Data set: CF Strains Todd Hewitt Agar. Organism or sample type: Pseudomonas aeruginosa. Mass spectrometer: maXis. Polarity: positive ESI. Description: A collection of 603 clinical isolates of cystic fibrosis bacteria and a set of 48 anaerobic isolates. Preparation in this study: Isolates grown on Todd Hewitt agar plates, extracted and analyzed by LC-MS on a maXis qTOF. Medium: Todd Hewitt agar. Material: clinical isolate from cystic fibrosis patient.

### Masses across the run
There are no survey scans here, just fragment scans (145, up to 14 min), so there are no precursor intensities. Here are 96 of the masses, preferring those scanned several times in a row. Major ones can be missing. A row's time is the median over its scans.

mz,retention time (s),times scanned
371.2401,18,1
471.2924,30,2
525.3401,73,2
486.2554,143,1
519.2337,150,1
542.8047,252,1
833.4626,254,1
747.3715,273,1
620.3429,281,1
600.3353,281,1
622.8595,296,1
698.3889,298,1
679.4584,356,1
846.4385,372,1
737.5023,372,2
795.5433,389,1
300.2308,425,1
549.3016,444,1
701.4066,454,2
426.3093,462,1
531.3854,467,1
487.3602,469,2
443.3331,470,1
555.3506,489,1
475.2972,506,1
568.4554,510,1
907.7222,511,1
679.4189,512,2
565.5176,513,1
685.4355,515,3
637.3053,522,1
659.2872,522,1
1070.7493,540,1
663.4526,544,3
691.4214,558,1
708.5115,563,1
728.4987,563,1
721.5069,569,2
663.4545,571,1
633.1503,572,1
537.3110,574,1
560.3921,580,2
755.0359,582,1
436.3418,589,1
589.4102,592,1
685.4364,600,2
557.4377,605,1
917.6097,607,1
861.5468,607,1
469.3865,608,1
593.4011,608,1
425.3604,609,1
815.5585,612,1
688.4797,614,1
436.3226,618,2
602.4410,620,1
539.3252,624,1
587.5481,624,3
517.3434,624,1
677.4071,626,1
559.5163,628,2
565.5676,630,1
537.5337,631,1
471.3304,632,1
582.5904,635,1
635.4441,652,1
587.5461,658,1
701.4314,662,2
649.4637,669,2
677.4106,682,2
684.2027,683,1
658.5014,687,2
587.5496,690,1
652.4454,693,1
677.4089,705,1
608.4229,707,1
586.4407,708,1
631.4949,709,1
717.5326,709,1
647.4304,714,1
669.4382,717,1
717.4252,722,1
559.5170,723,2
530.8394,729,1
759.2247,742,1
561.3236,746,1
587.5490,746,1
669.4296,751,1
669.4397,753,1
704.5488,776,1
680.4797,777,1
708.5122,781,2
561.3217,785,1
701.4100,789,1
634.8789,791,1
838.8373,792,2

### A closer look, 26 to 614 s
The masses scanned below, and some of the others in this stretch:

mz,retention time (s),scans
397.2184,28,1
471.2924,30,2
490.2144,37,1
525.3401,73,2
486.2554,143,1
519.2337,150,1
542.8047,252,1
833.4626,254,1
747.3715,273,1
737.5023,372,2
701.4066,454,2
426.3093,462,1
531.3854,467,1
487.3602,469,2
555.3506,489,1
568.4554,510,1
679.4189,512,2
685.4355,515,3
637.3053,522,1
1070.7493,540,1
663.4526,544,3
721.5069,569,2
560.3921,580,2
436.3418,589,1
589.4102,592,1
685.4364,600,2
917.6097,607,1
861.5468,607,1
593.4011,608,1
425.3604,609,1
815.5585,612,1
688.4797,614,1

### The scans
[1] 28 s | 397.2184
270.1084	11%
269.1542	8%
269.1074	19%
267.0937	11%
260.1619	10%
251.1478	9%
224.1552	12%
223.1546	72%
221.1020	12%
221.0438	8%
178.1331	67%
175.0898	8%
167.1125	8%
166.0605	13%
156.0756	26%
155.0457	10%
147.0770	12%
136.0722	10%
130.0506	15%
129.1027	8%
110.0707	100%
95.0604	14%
[M+H]+ of C17H28N6O5; a weak lead is CC(C)CC(NC(=O)C(N)Cc1cnc[nH]1)C(=O)NC(CCC(N)=O)C(=O)O or something close to it. Likely class: Polypeptides. This scan alone may not settle the call.
Annotated peaks:
  270.1084 C11H16N3O5+
  269.1542 C7H21N6O5+
  251.1478 C12H19N4O2+
  221.1020 C10H13N4O2+
  221.0438 C11H9O5+
  178.1331 C10H16N3+
  167.1125 C4H15N4O3+
  166.0605 C7H8N3O2+
  156.0756 C6H10N3O2+
  155.0457 C6H7N2O3+
  147.0770 C5H11N2O3+
  136.0722 C3H10N3O3+
  130.0506 C5H8NO3+
  129.1027 C6H13N2O+
  110.0707 C5H8N3+
  95.0604 C5H7N2+
Possible structures for C17H28N6O5 [M+H]+ (probability):
  CC(C)CC(NC(=O)C(N)Cc1cnc[nH]1)C(=O)NC(CCC(N)=O)C(=O)O 0.09
  CCC(C)C(NC(=O)C(N)Cc1cnc[nH]1)C(=O)NC(CCC(N)=O)C(=O)O 0.03
  not listed 0.88

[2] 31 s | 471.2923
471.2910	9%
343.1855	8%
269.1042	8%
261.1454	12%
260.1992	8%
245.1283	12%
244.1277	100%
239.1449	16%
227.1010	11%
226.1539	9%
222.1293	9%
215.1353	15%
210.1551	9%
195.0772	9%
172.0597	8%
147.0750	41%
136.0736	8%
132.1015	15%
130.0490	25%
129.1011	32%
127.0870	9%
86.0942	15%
Ion C21H39N6O6+, likely [M+H]+ of C21H38N6O6; structure open. This scan alone may not settle the call.
Annotated peaks:
  471.2910 precursor
  343.1855 C16H27N2O6+
  260.1992 C17H26NO+
  244.1277 C10H18N3O4+
  239.1449 C6H19N6O4+
  227.1010 C10H15N2O4+
  226.1539 C11H20N3O2+
  210.1551 C6H20N5O3+
  195.0772 C9H11N2O3+
  147.0750 C5H11N2O3+
  132.1015 C6H14NO2+
  130.0490 C5H8NO3+
  129.1011 C6H13N2O+
  127.0870 C6H11N2O+
Possible structures for C21H38N6O6 [M+H]+ (probability):
  CC(C)C(NC(=O)C(N)CCCCN)C(=O)N1CCCC1C(=O)NC(CCC(N)=O)C(=O)O (in silico) 0.16
  not listed 0.84

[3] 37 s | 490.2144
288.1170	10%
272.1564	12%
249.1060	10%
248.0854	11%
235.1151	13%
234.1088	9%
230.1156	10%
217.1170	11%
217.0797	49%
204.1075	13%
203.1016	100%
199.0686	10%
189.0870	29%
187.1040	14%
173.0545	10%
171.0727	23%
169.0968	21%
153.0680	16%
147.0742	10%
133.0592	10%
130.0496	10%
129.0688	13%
Ion formula probably C19H32N5O10+.
Annotated peaks:
  288.1170 C11H18N3O6+
  272.1564 C7H22N5O6+
  248.0854 C8H14N3O6+
  234.1088 C8H16N3O5+
  217.1170 C9H17N2O4+
  203.1016 C8H15N2O4+
  189.0870 C7H13N2O4+
  173.0545 C6H9N2O4+
  169.0968 C8H13N2O2+
  130.0496 C5H8NO3+
  129.0688 C10H9+
Possible structures for C19H31N5O10 [M+H]+ (probability):
  CC(NC(=O)C1CC(O)CN1C(=O)C(C)NC(=O)C(CO)NC(=O)CCC(N)C(=O)O)C(=O)O (in silico) 0.11
  not listed 0.89

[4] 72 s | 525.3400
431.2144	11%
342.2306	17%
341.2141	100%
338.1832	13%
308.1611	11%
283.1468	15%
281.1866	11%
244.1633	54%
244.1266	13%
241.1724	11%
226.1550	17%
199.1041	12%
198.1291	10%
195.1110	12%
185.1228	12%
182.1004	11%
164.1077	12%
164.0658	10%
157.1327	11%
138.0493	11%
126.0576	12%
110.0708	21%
By mass alone: 164.1077 C10H14NO+.

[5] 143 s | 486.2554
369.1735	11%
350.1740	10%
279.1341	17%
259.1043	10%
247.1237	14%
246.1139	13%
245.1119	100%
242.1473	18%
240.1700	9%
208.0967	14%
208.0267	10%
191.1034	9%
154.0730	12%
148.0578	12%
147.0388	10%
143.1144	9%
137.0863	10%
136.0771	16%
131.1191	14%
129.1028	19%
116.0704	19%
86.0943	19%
Ion formula probably C21H36N5O8+.
Annotated peaks:
  369.1735 C16H25N4O6+
  279.1341 C14H19N2O4+
  247.1237 C17H15N2+
  245.1119 C10H17N2O5+
  242.1473 C11H20N3O3+
  240.1700 C12H22N3O2+
  208.0967 C11H14NO3+
  191.1034 C7H15N2O4+
  147.0388 C4H7N2O4+
  129.1028 C6H13N2O+
  116.0704 C5H10NO2+

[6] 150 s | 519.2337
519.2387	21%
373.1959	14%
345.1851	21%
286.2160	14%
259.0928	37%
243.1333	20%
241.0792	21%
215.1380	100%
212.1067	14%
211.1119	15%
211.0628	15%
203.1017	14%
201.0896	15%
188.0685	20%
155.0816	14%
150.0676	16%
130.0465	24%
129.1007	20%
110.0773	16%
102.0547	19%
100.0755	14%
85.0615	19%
By mass alone: 102.0547 C4H8NO2+.

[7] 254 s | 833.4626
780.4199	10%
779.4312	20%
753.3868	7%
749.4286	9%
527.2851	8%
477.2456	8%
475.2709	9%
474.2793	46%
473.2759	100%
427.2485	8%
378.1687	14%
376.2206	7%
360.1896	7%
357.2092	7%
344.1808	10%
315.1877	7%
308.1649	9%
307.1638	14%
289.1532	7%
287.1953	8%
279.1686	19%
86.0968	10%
Losses from the precursor: 3 H2O to 779.4312. By mass alone: 86.0968 C5H12N+.

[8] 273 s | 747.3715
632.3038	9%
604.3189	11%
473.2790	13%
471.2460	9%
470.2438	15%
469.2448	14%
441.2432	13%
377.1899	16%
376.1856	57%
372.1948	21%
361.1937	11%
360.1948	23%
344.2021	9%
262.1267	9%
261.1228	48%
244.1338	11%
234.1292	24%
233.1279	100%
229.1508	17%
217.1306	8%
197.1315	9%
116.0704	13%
Ion C39H51N6O9+, likely [M+H]+ of C39H50N6O9; structure open. This scan alone may not settle the call.
Annotated peaks:
  632.3038 C34H42N5O7+
  470.2438 C29H32N3O3+
  376.1856 C19H26N3O5+
  261.1228 C14H17N2O3+
  244.1338 C15H18NO2+
  233.1279 C13H17N2O2+
  197.1315 C15H17+
  116.0704 C5H10NO2+

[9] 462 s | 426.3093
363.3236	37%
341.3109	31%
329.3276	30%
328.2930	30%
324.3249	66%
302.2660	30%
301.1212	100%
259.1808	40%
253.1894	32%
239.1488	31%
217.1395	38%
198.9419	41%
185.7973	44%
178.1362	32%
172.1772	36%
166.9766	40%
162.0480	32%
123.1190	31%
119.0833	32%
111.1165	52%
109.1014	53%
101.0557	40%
By mass alone: 111.1165 C8H15+, 109.1014 C8H13+.

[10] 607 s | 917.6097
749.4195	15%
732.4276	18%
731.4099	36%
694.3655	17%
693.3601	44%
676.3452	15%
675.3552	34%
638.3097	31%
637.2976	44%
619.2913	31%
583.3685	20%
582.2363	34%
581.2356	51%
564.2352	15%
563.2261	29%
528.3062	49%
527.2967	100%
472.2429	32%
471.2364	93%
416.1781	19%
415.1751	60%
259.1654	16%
Tentatively CC(C)(C)c1cc(CCC(=O)OCC(CO)(COC(=O)CCc2cc(C(C)(C)C)c(O)c(C(C)(C)C)c2)COC(=O)CCc2cc(C(C)(C)C)c(O)c(C(C)(C)C)c2)cc(C(C)(C)C)c1O (C56H84O10, [M+H]+). This scan alone may not settle the call.
Annotated peaks:
  749.4195 C44H61O10+
  731.4099 C44H59O9+
  693.3601 C40H53O10+
  675.3552 C40H51O9+
  637.2976 C36H45O10+
  619.2913 C36H43O9+
  581.2356 C32H37O10+
  563.2261 C32H35O9+
  527.2967 C31H43O7+
  471.2364 C27H35O7+
  415.1751 C23H27O7+
Possible structures for C56H84O10 [M+H]+ (probability):
  CC(C)(C)c1cc(CCC(=O)OCC(CO)(COC(=O)CCc2cc(C(C)(C)C)c(O)c(C(C)(C)C)c2)COC(=O)CCc2cc(C(C)(C)C)c(O)c(C(C)(C)C)c2)cc(C(C)(C)C)c1O 0.60
  not listed 0.40

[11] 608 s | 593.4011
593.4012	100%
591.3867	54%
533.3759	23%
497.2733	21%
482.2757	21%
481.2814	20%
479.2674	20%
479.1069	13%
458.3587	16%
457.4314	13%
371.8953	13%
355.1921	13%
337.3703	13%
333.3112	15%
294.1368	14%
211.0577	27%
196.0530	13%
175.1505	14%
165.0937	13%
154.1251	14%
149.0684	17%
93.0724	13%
Ion formula probably C32H58NaO8+. This scan alone may not settle the call.

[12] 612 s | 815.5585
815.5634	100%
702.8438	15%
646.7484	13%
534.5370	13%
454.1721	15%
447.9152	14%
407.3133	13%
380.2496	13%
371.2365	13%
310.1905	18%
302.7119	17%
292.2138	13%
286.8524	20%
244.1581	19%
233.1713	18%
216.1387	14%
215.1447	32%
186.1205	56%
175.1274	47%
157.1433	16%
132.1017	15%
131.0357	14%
By mass alone: 157.1433 C7H17N4+.

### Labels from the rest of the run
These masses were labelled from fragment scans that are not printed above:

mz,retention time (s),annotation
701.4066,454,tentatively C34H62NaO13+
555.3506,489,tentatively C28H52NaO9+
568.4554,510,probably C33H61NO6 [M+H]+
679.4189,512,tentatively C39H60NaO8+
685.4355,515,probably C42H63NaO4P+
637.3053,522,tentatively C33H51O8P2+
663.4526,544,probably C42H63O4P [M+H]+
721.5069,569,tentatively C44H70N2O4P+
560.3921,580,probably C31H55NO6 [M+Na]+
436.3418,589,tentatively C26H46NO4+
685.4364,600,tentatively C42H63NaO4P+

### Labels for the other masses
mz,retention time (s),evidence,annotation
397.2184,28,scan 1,"tentatively CC(C)CC(NC(=O)C(N)Cc1cnc[nH]1)C(=O)NC(CCC(N)=O)C(=O)O or an isomer, C17H28N6O5 [M+H]+"
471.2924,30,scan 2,probably C21H38N6O6 [M+H]+
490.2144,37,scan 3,tentatively C19H32N5O10+
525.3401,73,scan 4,unknown
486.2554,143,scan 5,tentatively C21H36N5O8+
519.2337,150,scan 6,unknown
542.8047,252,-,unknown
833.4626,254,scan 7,unknown
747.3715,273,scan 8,probably C39H50N6O9 [M+H]+
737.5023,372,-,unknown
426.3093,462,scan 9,unknown
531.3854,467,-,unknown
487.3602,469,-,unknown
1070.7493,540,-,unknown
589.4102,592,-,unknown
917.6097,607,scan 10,"tentatively CC(C)(C)c1cc(CCC(=O)OCC(CO)(COC(=O)CCc2cc(C(C)(C)C)c(O)c(C(C)(C)C)c2)COC(=O)CCc2cc(C(C)(C)C)c(O)c(C(C)(C)C)c2)cc(C(C)(C)C)c1O, C56H84O10 [M+H]+, usually a lab contaminant"
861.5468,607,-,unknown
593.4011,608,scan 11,tentatively C32H58NaO8+
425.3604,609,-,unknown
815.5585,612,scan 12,unknown
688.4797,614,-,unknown